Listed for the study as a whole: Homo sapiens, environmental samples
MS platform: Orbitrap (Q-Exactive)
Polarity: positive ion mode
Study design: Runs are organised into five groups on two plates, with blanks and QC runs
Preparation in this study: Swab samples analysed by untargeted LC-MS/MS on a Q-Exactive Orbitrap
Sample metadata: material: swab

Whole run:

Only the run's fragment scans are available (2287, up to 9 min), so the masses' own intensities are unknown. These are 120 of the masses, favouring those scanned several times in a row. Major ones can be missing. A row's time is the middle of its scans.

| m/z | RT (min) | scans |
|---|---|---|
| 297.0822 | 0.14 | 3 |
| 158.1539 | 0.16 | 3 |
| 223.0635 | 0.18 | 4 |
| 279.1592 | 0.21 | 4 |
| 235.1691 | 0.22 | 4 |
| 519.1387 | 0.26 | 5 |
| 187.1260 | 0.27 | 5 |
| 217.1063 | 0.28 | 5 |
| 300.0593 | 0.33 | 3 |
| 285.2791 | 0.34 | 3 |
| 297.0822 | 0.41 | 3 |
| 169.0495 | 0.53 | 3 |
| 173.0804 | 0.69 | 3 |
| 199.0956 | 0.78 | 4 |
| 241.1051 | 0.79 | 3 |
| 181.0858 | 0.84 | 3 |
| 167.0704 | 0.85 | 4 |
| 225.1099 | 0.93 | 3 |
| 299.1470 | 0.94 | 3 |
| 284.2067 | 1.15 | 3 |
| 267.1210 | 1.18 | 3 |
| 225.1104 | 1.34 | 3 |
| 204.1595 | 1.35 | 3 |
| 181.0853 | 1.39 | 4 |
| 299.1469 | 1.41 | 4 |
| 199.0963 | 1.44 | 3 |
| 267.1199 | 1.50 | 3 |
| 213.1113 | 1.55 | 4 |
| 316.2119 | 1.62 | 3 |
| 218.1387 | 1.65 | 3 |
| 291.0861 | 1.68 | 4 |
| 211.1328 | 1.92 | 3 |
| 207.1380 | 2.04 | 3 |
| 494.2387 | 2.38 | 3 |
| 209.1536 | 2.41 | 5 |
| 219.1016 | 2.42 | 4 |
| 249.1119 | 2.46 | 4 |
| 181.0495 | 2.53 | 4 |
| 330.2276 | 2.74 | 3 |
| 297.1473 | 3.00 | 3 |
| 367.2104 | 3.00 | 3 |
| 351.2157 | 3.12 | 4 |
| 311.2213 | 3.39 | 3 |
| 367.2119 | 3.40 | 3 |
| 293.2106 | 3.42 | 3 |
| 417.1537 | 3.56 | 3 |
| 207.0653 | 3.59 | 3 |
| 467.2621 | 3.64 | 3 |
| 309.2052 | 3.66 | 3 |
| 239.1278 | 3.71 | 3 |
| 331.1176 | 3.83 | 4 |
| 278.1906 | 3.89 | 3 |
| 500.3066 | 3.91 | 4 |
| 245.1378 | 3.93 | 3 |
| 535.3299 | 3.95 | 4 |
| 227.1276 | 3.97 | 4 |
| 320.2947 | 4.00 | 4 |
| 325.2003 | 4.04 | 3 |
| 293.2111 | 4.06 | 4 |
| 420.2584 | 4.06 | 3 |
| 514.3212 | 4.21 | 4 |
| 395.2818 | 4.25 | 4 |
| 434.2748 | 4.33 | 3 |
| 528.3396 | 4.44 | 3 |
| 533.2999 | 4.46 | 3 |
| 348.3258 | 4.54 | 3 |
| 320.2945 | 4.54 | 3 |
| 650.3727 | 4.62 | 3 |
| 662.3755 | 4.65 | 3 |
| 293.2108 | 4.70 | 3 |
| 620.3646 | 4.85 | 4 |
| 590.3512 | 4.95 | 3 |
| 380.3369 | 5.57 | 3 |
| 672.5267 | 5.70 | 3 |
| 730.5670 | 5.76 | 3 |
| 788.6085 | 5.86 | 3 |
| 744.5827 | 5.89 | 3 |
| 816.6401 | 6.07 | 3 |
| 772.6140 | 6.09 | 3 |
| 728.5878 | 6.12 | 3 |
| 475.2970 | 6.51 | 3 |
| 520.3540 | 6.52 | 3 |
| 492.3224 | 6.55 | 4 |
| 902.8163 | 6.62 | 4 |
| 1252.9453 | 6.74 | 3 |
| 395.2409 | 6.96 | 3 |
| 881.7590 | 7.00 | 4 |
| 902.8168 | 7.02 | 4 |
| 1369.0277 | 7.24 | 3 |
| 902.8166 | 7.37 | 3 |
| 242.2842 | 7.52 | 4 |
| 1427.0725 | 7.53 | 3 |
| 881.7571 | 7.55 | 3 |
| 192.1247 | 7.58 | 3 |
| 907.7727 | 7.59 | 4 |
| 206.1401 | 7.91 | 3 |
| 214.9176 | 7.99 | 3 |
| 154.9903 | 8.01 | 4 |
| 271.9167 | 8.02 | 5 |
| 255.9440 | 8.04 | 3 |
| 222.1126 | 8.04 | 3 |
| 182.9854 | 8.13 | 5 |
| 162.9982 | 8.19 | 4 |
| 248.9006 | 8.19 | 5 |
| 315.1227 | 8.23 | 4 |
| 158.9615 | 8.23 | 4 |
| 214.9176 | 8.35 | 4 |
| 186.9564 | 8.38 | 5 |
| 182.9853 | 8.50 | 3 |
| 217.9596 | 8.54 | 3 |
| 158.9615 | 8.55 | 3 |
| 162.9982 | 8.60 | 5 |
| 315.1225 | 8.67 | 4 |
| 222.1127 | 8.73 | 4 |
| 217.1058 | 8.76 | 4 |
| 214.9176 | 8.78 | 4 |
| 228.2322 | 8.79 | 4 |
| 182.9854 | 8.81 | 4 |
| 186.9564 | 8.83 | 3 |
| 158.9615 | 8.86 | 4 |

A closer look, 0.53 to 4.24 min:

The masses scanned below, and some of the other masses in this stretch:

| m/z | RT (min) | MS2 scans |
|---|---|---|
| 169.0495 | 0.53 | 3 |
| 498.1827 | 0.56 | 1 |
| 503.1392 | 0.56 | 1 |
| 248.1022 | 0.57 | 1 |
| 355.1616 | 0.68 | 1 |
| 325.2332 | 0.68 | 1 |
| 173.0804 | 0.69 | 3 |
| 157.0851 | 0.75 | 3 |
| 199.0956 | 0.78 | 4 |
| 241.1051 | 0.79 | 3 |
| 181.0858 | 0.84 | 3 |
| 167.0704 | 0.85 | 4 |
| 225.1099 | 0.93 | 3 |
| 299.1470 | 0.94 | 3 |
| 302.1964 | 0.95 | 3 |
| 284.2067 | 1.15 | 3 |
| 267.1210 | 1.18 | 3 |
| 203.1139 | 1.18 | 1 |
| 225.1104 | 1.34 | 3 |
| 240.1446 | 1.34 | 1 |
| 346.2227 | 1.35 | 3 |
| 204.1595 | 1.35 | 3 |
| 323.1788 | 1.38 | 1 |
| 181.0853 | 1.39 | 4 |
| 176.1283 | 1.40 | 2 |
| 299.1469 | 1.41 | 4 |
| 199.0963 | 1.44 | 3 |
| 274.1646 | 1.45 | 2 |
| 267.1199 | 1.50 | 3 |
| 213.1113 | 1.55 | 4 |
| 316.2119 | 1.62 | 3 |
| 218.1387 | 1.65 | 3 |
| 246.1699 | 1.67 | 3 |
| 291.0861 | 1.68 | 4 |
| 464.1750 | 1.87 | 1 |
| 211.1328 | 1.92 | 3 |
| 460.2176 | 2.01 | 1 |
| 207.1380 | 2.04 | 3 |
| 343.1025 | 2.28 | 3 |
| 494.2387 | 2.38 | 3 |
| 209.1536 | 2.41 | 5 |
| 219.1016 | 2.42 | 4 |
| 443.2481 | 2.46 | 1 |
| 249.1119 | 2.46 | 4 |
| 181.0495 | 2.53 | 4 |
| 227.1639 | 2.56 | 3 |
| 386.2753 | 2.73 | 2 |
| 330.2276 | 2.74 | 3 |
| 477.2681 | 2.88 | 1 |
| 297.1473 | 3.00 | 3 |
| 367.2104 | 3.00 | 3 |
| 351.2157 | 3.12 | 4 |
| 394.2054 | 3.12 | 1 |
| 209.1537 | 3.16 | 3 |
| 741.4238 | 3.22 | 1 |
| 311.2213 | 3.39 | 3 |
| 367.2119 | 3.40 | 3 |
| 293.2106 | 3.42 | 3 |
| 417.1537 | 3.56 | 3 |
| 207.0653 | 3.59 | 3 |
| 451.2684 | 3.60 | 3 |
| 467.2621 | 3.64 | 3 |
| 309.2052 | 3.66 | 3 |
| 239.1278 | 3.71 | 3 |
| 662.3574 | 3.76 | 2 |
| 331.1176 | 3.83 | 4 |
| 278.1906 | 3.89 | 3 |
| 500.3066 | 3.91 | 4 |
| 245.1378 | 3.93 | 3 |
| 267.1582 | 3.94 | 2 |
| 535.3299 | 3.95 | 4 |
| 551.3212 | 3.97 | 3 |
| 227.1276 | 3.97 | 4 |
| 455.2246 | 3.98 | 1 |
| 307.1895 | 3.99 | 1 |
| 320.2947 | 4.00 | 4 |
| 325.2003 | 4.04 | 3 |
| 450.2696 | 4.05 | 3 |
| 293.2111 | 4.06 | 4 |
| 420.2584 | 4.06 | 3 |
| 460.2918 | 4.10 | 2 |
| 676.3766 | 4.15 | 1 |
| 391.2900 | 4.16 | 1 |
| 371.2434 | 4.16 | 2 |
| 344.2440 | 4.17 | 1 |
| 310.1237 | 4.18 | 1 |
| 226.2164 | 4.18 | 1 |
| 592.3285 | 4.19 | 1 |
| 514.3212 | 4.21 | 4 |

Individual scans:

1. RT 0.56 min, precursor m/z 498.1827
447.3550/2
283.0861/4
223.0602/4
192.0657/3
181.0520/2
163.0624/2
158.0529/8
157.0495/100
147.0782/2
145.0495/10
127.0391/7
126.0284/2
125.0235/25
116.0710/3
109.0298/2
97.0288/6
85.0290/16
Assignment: Level 3: related to the [M+NH4]+ ion of Orcinol gentiobioside, Cc1cc(O)cc(OC2OC(COC3OC(CO)C(O)C(O)C3O)C(O)C(O)C2O)c1, with +O2 (+31.9898 Da). Likely C19H28O14, observed as [M+NH4]+. The formula is firmer than the structure.
Fragment ions: 85.0290 = C4H5O2+ | 97.0288 = C5H5O2+ | 127.0391 = C6H7O3+ | 145.0495 = C6H9O4+ | 157.0495 = C7H9O4+ | 223.0602 = C11H11O5+

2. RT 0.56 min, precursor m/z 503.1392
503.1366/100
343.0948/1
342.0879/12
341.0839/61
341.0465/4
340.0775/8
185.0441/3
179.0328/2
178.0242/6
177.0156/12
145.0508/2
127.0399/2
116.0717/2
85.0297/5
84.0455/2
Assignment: Elutes with scan 1, and the two masses fit one molecule, C19H28O14, as [M+NH4]+ there and [M+Na]+ here. So this ion is probably C19H28NaO14+.
Chance of each structure for C19H28O14 [M+Na]+: COc1cc(O)cc(OC2OC(CO)C(O)C(O)C2O)c1OC1OC(CO)C(O)C(O)C1O (in silico), p=11% | COc1c(OC2OC(CO)C(O)C(O)C2O)ccc(OC2OC(CO)C(O)C(O)C2O)c1O (in silico), p=4% | COc1cc(OC2OC(CO)C(O)C(O)C2O)cc(O)c1OC1OC(CO)C(O)C(O)C1O (in silico), p=4% | none of these, p=81%
Fragment ions: 177.0156 = C7H6NaO4+ | 185.0441 = C8H9O5+ | 340.0775 = C13H17NaO9+• | 341.0839 = C13H18NaO9+ | 503.1366 = C19H28NaO14+ (precursor)

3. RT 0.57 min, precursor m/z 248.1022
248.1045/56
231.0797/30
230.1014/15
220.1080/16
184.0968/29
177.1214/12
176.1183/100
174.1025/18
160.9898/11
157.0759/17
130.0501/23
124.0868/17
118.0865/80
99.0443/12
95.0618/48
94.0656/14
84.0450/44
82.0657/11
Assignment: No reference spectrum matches. No formula scored well. Precursor loses CO to 220.1080, C2H2O3 to 174.1025. Low-mass fragments fit 174.1025 C10H12N3+, 157.0759 C10H9N2+, 130.0501 C5H8NO3+, 124.0868 C6H10N3+, 118.0865 C5H12NO2+, 99.0443 C5H7O2+, 94.0656 C6H8N+, 84.0450 C4H6NO+, 82.0657 C5H8N+. Commonly read as 84.0450 (glutamate or glutamine fragment), though other structures fit.

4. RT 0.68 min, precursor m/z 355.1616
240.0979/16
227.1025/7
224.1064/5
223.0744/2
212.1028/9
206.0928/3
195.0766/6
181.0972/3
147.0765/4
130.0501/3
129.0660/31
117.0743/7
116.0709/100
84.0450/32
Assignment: Likely formula C15H22N4O6 ([M+H]+, ion C15H23N4O6+). (p = 0.97).
Chance of each structure for C15H22N4O6 [M+H]+: NC(=O)CCC(NC(=O)C1CCC(=O)N1)C(=O)N1CCCC1C(=O)O (in silico), p=21% | none of these, p=79%
Fragment ions: 84.0450 = C4H6NO+ | 116.0709 = C5H10NO2+ | 129.0660 = C5H9N2O2+ | 195.0766 = C9H11N2O3+ | 212.1028 = C9H14N3O3+ | 227.1025 = C10H15N2O4+ | 240.0979 = C10H14N3O4+

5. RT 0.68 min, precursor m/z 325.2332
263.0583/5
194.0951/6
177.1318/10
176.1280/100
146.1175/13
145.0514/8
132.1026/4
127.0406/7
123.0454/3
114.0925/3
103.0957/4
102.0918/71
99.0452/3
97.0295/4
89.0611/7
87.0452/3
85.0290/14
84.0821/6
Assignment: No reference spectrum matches. Tentative formulas, best first: C14H33N2O6+ 0.13. Low-mass fragments fit 102.0918 C5H12NO+, 85.0290 C4H5O2+.

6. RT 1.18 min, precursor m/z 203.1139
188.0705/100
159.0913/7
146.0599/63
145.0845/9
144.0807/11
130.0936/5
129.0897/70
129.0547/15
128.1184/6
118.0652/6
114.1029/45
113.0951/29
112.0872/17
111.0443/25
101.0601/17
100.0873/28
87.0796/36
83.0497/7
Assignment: Ion formula C7H15N4O3+; adduct and structure open. (p = 0.96).
Fragment ions: 83.0497 = C5H7O+ | 100.0873 = C4H10N3+ | 101.0601 = C5H9O2+ | 112.0872 = C5H10N3+ | 114.1029 = C5H12N3+ | 128.1184 = C6H14N3+

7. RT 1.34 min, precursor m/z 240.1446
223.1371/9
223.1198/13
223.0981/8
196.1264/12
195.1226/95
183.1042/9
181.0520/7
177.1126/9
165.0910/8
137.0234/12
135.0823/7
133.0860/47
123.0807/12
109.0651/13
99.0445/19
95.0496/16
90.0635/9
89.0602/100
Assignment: Best ion formula, uncertain: C9H22NO6+. This ion alone may not settle the call. (p = 0.62).
Fragment ions: 89.0602 = C4H9O2+ | 95.0496 = C6H7O+ | 99.0445 = C5H7O2+ | 109.0651 = C7H9O+ | 123.0807 = C8H11O+ | 133.0860 = C6H13O3+ | 177.1126 = C8H17O4+ | 195.1226 = C8H19O5+

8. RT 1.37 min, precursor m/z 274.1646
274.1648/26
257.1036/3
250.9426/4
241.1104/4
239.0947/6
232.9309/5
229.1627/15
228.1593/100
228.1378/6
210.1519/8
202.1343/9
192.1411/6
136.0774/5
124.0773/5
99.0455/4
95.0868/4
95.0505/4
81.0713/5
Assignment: Likely formula C13H23NO5 ([M+H]+, ion C13H24NO5+). A better scan would help confirm this. (p = 0.88).
Fragment ions: 228.1593 = C12H22NO3+ | 274.1648 = C13H24NO5+ (precursor)

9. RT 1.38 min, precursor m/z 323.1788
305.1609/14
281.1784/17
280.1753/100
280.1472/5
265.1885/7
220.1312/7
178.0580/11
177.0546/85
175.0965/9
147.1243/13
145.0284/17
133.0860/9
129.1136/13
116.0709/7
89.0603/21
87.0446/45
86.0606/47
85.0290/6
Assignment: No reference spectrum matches. No formula scored well. Low-mass fragments fit 147.1243 C5H15N4O+, 129.1136 C5H13N4+, 116.0709 C5H10NO2+, 89.0603 C4H9O2+, 87.0446 C4H7O2+, 86.0606 C4H8NO+, 85.0290 C4H5O2+. Commonly read as 89.0603 (polyethylene glycol unit), though other structures fit.

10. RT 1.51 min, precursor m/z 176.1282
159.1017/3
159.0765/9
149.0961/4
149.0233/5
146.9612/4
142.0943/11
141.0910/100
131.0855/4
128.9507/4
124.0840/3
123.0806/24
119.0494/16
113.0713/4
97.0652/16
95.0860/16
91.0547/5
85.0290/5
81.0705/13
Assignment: Likely formula C8H14O3 ([M+NH4]+, ion C8H18NO3+). (p = 0.89).
Fragment ions: 81.0705 = C6H9+ | 85.0290 = C4H5O2+ | 91.0547 = C7H7+ | 95.0860 = C7H11+ | 97.0652 = C6H9O+ | 123.0806 = C8H11O+ | 141.0910 = C8H13O2+

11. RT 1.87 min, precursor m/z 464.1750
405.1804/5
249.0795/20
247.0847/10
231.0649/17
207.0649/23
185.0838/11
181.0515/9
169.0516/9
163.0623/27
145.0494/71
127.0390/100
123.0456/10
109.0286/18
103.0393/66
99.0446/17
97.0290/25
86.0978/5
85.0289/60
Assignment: Ion formula C19H30NO12+; adduct and structure open. (p = 1.00).
Fragment ions: 85.0289 = C4H5O2+ | 97.0290 = C5H5O2+ | 99.0446 = C5H7O2+ | 103.0393 = C4H7O3+ | 109.0286 = C6H5O2+ | 127.0390 = C6H7O3+ | 145.0494 = C6H9O4+ | 163.0623 = C9H9NO2+• | 185.0838 = C12H11NO+• | 207.0649 = C11H11O4+ | 231.0649 = C13H11O4+ | 247.0847 = C13H13NO4+• | 249.0795 = C16H11NO2+•

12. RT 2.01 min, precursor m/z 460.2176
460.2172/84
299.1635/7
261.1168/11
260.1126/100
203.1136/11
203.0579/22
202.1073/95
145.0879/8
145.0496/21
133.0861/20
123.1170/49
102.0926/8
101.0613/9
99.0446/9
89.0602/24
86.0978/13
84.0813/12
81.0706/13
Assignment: Ion formula C21H34NO10+; adduct and structure open. This ion alone may not settle the call. (p = 0.90).
Fragment ions: 81.0706 = C6H9+ | 84.0813 = C5H10N+ | 89.0602 = C4H9O2+ | 99.0446 = C5H7O2+ | 123.1170 = C9H15+ | 133.0861 = C6H13O3+ | 145.0496 = C6H9O4+ | 202.1073 = C9H16NO4+ | 203.0579 = C11H9NO3+• | 260.1126 = C11H18NO6+ | 299.1635 = C19H23O3+ | 460.2172 = C21H34NO10+ (precursor)

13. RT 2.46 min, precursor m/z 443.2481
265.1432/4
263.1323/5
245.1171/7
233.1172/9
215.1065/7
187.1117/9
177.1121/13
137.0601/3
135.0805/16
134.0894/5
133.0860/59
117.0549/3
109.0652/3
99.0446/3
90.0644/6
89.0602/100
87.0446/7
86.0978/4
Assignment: Likely formula C19H38O11 ([M+H]+, ion C19H39O11+). (p = 0.78).
Chance of each structure for C19H38O11 [M+H]+: O=C(O)CCOCCOCCOCCOCCOCCOCCOCCOCCO, p=18% | COC(=O)COCCOCCOCCOCCOCCOCCOCCOCCO, p=6% | none of these, p=76%
Fragment ions: 87.0446 = C4H7O2+ | 89.0602 = C4H9O2+ | 133.0860 = C6H13O3+ | 135.0805 = C9H11O+ | 177.1121 = C8H17O4+ | 187.1117 = C13H15O+ | 215.1065 = C14H15O2+ | 233.1172 = C14H17O3+

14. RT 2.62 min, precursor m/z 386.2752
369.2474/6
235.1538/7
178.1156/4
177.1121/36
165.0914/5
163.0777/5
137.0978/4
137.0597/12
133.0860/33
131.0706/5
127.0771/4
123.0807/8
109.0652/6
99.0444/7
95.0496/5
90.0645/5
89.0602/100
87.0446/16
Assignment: Likely formula C17H36O8 ([M+NH4]+, ion C17H40NO8+). (p = 0.93). Likely class: Organooxygen compounds.
Chance of each structure for C17H36O8 [M+NH4]+: CC(O)COC(C)COC(C)COCCOCCOCCOCCO (in silico), p=7% | CC(CO)OCC(C)OCC(C)OCCOCCOCCOCCO (in silico), p=6% | none of these, p=87%
Fragment ions: 87.0446 = C4H7O2+ | 89.0602 = C4H9O2+ | 95.0496 = C6H7O+ | 99.0444 = C5H7O2+ | 109.0652 = C7H9O+ | 123.0807 = C8H11O+ | 131.0706 = C6H11O3+ | 133.0860 = C6H13O3+ | 137.0597 = C8H9O2+ | 165.0914 = C10H13O2+ | 177.1121 = C8H17O4+ | 369.2474 = C17H37O8+

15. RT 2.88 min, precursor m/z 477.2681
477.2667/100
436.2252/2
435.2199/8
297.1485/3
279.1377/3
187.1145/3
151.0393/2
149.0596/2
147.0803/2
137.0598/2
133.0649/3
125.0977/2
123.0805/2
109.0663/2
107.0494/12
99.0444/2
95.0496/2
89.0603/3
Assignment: Likely formula C21H42O10 ([M+Na]+, ion C21H42NaO10+). This ion alone may not settle the call. (p = 0.90).
Fragment ions: 89.0603 = C4H9O2+ | 95.0496 = C6H7O+ | 99.0444 = C5H7O2+ | 107.0494 = C7H7O+ | 123.0805 = C8H11O+ | 133.0649 = C9H9O+ | 137.0598 = C8H9O2+ | 147.0803 = C10H11O+ | 149.0596 = C9H9O2+ | 151.0393 = C8H7O3+ | 435.2199 = C18H36NaO10+ | 477.2667 = C21H42NaO10+ (precursor)

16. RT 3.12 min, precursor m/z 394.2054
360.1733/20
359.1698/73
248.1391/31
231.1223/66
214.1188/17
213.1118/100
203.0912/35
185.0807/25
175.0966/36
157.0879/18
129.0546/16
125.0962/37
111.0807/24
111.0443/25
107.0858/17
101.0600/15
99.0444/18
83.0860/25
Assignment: Likely formula C17H28O9 ([M+NH4]+, ion C17H32NO9+). (p = 0.98).
Fragment ions: 83.0860 = C6H11+ | 99.0444 = C5H7O2+ | 101.0600 = C5H9O2+ | 107.0858 = C8H11+ | 111.0443 = C6H7O2+ | 111.0807 = C7H11O+ | 125.0962 = C8H13O+ | 129.0546 = C6H9O3+ | 157.0879 = C11H11N+• | 175.0966 = C8H15O4+ | 185.0807 = C9H13O4+ | 203.0912 = C9H15O5+ | 213.1118 = C11H17O4+ | 231.1223 = C11H19O5+ | 359.1698 = C17H27O8+

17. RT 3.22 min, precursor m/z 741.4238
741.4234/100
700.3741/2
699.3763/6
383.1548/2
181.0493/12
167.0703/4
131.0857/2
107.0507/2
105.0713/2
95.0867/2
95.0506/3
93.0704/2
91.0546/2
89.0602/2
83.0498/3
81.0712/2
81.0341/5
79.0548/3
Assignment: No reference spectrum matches. No formula scored well. Precursor loses C3H6 to 699.3763. Low-mass fragments fit 131.0857 C10H11+, 93.0704 C7H9+, 91.0546 C7H7+, 89.0602 C4H9O2+, 83.0498 C5H7O+, 81.0341 C5H5O+, 79.0548 C6H7+. Commonly read as 91.0546 (benzyl or tropylium), 89.0602 (polyethylene glycol unit), though other structures fit.

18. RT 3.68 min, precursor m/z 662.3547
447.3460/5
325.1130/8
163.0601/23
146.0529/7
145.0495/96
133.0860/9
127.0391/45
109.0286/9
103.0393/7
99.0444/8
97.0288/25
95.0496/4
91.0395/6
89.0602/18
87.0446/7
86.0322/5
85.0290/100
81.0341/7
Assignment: Likely formula C28H52O16 ([M+NH4]+, ion C28H56NO16+). (p = 0.90).
Fragment ions: 81.0341 = C5H5O+ | 85.0290 = C4H5O2+ | 87.0446 = C4H7O2+ | 89.0602 = C4H9O2+ | 91.0395 = C3H7O3+ | 95.0496 = C6H7O+ | 97.0288 = C5H5O2+ | 99.0444 = C5H7O2+ | 103.0393 = C4H7O3+ | 109.0286 = C6H5O2+ | 127.0391 = C6H7O3+ | 133.0860 = C6H13O3+ | 145.0495 = C6H9O4+ | 163.0601 = C6H11O5+ | 325.1130 = C12H21O10+

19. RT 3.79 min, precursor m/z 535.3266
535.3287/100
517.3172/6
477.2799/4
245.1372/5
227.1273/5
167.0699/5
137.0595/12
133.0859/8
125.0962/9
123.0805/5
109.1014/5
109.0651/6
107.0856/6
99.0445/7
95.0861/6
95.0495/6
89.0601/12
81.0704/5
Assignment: Precursor ion composition C30H47O8+; no structure assigned.
Fragment ions: 81.0704 = C6H9+ | 95.0495 = C6H7O+ | 95.0861 = C7H11+ | 99.0445 = C5H7O2+ | 107.0856 = C8H11+ | 109.0651 = C7H9O+ | 109.1014 = C8H13+ | 123.0805 = C8H11O+ | 125.0962 = C8H13O+ | 137.0595 = C8H9O2+ | 167.0699 = C9H11O3+ | 227.1273 = C12H19O4+ | 517.3172 = C30H45O7+ | 535.3287 = C30H47O8+ (precursor)

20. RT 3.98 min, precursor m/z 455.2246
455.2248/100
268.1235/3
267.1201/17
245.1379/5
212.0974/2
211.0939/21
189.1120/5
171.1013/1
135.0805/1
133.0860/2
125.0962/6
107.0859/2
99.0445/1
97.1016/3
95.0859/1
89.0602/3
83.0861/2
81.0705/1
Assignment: Best ion formula, uncertain: C21H36NaO9+.
Fragment ions: 81.0705 = C6H9+ | 83.0861 = C6H11+ | 89.0602 = C4H9O2+ | 95.0859 = C7H11+ | 97.1016 = C7H13+ | 99.0445 = C5H7O2+ | 107.0859 = C8H11+ | 125.0962 = C8H13O+ | 133.0860 = C6H13O3+ | 135.0805 = C9H11O+ | 171.1013 = C9H15O3+ | 189.1120 = C9H17O4+ | 211.0939 = C9H16NaO4+ | 245.1379 = C12H21O5+ | 267.1201 = C12H20NaO5+ | 455.2248 = C21H36NaO9+ (precursor)

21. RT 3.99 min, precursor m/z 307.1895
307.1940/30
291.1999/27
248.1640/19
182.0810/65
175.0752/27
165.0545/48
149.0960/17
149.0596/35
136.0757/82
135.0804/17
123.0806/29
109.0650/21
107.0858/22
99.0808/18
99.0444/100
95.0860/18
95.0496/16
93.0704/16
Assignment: Best ion formula, uncertain: C18H27O4+. (p = 0.63).
Fragment ions: 93.0704 = C7H9+ | 95.0496 = C6H7O+ | 95.0860 = C7H11+ | 99.0444 = C5H7O2+ | 99.0808 = C6H11O+ | 107.0858 = C8H11+ | 109.0650 = C7H9O+ | 123.0806 = C8H11O+ | 135.0804 = C9H11O+ | 149.0596 = C9H9O2+ | 149.0960 = C10H13O+ | 165.0545 = C9H9O3+ | 175.0752 = C11H11O2+ | 307.1940 = C18H27O4+ (precursor)

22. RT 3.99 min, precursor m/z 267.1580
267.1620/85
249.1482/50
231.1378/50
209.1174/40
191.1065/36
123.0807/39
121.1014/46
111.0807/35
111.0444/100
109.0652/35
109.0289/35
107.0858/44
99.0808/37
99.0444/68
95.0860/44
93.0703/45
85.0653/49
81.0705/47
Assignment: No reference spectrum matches. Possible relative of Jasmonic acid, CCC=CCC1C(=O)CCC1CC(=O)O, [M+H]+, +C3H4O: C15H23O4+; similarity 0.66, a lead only. Tentative formulas, best first: C15H23O4+ 0.83. Under C15H23O4+: peaks explained: 249.1482 C15H21O3+, 231.1378 C15H19O2+, 209.1174 C12H17O3+, 191.1065 C12H15O2+, 123.0807 C8H11O+, 121.1014 C9H13+, 111.0807 C7H11O+, 111.0444 C6H7O2+, 109.0652 C7H9O+, 109.0289 C6H5O2+, 107.0858 C8H11+, 99.0808 C6H11O+, 99.0444 C5H7O2+, 95.0860 C7H11+, 93.0703 C7H9+, 85.0653 C5H9O+, 81.0705 C6H9+. Precursor loses H2O to 249.1482, 2 H2O to 231.1378, C6H10O4 to 121.1014.

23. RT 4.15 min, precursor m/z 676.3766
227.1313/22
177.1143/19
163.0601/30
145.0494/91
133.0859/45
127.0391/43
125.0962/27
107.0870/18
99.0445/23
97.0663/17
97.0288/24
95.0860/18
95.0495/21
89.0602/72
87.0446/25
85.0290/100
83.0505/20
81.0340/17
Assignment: Best ion formula, uncertain: C29H58NO16+. (p = 0.61).
Fragment ions: 81.0340 = C5H5O+ | 85.0290 = C4H5O2+ | 87.0446 = C4H7O2+ | 89.0602 = C4H9O2+ | 95.0495 = C6H7O+ | 95.0860 = C7H11+ | 97.0288 = C5H5O2+ | 99.0445 = C5H7O2+ | 125.0962 = C8H13O+ | 127.0391 = C6H7O3+ | 133.0859 = C6H13O3+ | 145.0494 = C6H9O4+ | 163.0601 = C6H11O5+ | 177.1143 = C11H15NO+• | 227.1313 = C15H17NO+•

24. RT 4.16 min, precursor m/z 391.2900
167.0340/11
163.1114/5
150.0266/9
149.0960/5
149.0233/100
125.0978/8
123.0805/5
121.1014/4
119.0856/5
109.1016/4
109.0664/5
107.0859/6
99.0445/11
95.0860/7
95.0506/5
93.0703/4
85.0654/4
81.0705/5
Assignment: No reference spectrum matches. No formula scored well. Low-mass fragments fit 123.0805 C8H11O+, 107.0859 C8H11+, 99.0445 C5H7O2+, 95.0860 C7H11+, 81.0705 C6H9+.

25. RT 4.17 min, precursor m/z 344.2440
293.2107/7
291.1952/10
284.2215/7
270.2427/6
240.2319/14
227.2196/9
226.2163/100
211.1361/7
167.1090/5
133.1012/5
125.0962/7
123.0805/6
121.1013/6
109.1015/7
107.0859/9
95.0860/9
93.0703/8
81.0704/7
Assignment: Best ion formula, uncertain: C18H34NO5+. (p = 0.77).
Fragment ions: 81.0704 = C6H9+ | 93.0703 = C7H9+ | 95.0860 = C7H11+ | 107.0859 = C8H11+ | 109.1015 = C8H13+ | 121.1013 = C9H13+ | 123.0805 = C8H11O+ | 125.0962 = C8H13O+ | 133.1012 = C10H13+ | 226.2163 = C14H28NO+ | 240.2319 = C15H30NO+ | 270.2427 = C16H32NO2+ | 284.2215 = C16H30NO3+ | 291.1952 = C18H27O3+

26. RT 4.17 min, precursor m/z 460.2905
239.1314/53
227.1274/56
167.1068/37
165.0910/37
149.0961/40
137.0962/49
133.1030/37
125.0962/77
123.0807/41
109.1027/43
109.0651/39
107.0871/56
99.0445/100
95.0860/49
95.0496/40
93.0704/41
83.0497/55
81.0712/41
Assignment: Ion formula C23H42NO8+; adduct and structure open. A better scan would help confirm this. (p = 0.98).
Fragment ions: 83.0497 = C5H7O+ | 93.0704 = C7H9+ | 95.0496 = C6H7O+ | 95.0860 = C7H11+ | 99.0445 = C5H7O2+ | 109.0651 = C7H9O+ | 123.0807 = C8H11O+ | 125.0962 = C8H13O+ | 137.0962 = C9H13O+ | 149.0961 = C10H13O+ | 165.0910 = C10H13O2+ | 167.1068 = C10H15O2+ | 227.1274 = C12H19O4+ | 239.1314 = C16H17NO+•

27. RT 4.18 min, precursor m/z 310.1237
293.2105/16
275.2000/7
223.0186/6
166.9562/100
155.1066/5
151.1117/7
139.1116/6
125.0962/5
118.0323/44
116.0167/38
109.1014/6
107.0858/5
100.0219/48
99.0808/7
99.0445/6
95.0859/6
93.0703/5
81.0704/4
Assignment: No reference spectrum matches. No formula scored well. Low-mass fragments fit 109.1014 C8H13+, 107.0858 C8H11+, 99.0808 C6H11O+, 99.0445 C5H7O2+, 95.0859 C7H11+.

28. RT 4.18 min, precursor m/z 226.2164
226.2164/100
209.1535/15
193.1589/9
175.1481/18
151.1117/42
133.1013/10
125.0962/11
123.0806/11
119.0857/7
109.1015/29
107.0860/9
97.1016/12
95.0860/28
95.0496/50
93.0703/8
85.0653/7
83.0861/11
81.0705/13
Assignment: Best ion formula, uncertain: C14H28NO+. A better scan would help confirm this. (p = 0.81).
Fragment ions: 81.0705 = C6H9+ | 83.0861 = C6H11+ | 85.0653 = C5H9O+ | 93.0703 = C7H9+ | 95.0496 = C6H7O+ | 95.0860 = C7H11+ | 97.1016 = C7H13+ | 107.0860 = C8H11+ | 109.1015 = C8H13+ | 119.0857 = C9H11+ | 123.0806 = C8H11O+ | 125.0962 = C8H13O+ | 226.2164 = C14H28NO+ (precursor)

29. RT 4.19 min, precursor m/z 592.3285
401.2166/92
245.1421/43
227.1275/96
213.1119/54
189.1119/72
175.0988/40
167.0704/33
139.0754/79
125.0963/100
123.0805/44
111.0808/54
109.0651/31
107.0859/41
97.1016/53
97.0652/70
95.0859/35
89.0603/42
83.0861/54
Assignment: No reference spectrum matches. No formula scored well. Low-mass fragments fit 125.0963 C8H13O+, 123.0805 C8H11O+, 111.0808 C7H11O+, 109.0651 C7H9O+, 107.0859 C8H11+, 97.1016 C7H13+, 97.0652 C6H9O+, 95.0859 C7H11+, 89.0603 C4H9O2+, 83.0861 C6H11+. Commonly read as 89.0603 (polyethylene glycol unit), though other structures fit.

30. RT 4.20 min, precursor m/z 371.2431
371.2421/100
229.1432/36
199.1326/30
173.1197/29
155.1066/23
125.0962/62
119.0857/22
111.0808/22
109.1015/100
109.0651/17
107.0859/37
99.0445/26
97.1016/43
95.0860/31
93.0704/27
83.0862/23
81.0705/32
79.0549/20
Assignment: Best ion formula, uncertain: C20H35O6+. A better scan would help confirm this. (p = 0.68).
Fragment ions: 79.0549 = C6H7+ | 81.0705 = C6H9+ | 83.0862 = C6H11+ | 93.0704 = C7H9+ | 95.0860 = C7H11+ | 97.1016 = C7H13+ | 99.0445 = C5H7O2+ | 107.0859 = C8H11+ | 109.0651 = C7H9O+ | 109.1015 = C8H13+ | 111.0808 = C7H11O+ | 119.0857 = C9H11+ | 125.0962 = C8H13O+ | 155.1066 = C9H15O2+ | 199.1326 = C11H19O3+ | 229.1432 = C12H21O4+ | 371.2421 = C20H35O6+ (precursor)

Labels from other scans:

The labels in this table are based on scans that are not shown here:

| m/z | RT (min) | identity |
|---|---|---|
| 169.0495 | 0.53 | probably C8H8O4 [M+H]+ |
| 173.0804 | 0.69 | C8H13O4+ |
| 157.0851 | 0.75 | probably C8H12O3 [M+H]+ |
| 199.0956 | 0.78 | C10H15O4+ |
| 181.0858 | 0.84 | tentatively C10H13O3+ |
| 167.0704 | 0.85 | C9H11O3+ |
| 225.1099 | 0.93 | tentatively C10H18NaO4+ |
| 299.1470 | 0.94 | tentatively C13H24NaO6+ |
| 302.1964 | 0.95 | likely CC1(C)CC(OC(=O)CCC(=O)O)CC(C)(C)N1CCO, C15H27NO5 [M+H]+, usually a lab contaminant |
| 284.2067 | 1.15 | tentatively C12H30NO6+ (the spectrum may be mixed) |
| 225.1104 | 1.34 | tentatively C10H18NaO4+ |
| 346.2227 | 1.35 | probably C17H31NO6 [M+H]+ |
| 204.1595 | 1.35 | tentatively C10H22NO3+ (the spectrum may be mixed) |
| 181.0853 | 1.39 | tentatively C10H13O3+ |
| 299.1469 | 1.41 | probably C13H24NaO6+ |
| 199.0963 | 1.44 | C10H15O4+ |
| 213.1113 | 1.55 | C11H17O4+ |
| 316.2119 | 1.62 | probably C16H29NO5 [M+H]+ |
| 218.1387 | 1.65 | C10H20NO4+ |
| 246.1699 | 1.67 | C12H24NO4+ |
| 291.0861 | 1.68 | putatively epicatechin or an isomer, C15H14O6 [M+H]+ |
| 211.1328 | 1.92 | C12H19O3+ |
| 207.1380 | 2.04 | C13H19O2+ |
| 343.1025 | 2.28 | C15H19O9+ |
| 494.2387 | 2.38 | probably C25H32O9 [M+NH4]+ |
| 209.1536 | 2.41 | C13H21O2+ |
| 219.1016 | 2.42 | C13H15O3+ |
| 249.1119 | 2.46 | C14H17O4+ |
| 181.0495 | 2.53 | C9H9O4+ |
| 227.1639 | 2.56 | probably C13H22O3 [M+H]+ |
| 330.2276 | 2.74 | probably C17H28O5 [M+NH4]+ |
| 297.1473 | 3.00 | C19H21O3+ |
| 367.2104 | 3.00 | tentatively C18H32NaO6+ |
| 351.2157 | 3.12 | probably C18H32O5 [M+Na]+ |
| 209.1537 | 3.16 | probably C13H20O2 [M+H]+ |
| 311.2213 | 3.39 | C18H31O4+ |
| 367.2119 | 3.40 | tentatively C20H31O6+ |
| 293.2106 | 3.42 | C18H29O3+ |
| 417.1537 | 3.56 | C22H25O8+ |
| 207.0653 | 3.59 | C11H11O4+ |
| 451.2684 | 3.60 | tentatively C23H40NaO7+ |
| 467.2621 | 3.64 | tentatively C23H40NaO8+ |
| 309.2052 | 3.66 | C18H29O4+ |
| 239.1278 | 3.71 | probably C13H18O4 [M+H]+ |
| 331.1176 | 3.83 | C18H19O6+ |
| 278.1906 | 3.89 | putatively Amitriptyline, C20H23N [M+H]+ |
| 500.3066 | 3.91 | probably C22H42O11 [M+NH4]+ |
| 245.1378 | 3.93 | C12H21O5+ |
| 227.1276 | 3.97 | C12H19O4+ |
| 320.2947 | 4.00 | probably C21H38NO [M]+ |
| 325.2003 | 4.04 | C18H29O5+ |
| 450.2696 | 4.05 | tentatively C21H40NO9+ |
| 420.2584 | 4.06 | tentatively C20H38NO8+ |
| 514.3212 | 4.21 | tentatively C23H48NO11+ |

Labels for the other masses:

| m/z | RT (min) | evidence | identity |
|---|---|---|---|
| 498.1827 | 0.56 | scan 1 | probably C19H28O14 [M+NH4]+ |
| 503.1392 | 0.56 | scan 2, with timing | probably [M+Na]+ of the molecule that gives 498.1827 (C19H28O14) |
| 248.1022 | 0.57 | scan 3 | unknown |
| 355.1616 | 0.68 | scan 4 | probably C15H22N4O6 [M+H]+ |
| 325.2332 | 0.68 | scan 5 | unknown |
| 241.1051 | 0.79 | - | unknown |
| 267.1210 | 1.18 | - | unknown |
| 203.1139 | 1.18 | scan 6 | C7H15N4O3+ |
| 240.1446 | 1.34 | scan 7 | tentatively C9H22NO6+ |
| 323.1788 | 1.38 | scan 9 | unknown |
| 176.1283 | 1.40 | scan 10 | probably C8H14O3 [M+NH4]+ |
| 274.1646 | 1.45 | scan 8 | probably C13H23NO5 [M+H]+ |
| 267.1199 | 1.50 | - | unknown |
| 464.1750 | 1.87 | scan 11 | C19H30NO12+ |
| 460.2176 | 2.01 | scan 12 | probably C21H34NO10+ |
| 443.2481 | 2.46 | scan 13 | probably C19H38O11 [M+H]+ |
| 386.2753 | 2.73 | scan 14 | probably C17H36O8 [M+NH4]+, in a PEG-type series, so probably a contaminant |
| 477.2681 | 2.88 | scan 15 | probably C21H42O10 [M+Na]+ |
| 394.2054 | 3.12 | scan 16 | probably C17H28O9 [M+NH4]+ |
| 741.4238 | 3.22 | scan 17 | unknown |
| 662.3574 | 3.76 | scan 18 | probably C28H52O16 [M+NH4]+ |
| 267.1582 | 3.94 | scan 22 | unknown |
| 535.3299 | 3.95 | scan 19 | C30H47O8+ |
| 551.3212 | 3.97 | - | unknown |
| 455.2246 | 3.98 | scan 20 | tentatively C21H36NaO9+ |
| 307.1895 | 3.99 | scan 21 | tentatively C18H27O4+ |
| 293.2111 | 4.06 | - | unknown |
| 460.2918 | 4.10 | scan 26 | probably C23H42NO8+ |
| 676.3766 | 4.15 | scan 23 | tentatively C29H58NO16+ |
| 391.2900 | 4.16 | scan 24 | unknown |
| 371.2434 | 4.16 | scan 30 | tentatively C20H35O6+ |
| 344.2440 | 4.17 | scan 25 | tentatively C18H34NO5+ |
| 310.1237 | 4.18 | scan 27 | unknown |
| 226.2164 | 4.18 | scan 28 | tentatively C14H28NO+ |
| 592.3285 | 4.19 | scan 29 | unknown |

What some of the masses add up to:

- At 0.56 min, 2 masses probably come from one molecule, C19H28O14: 498.1827 [M+NH4]+ and 503.1392 [M+Na]+.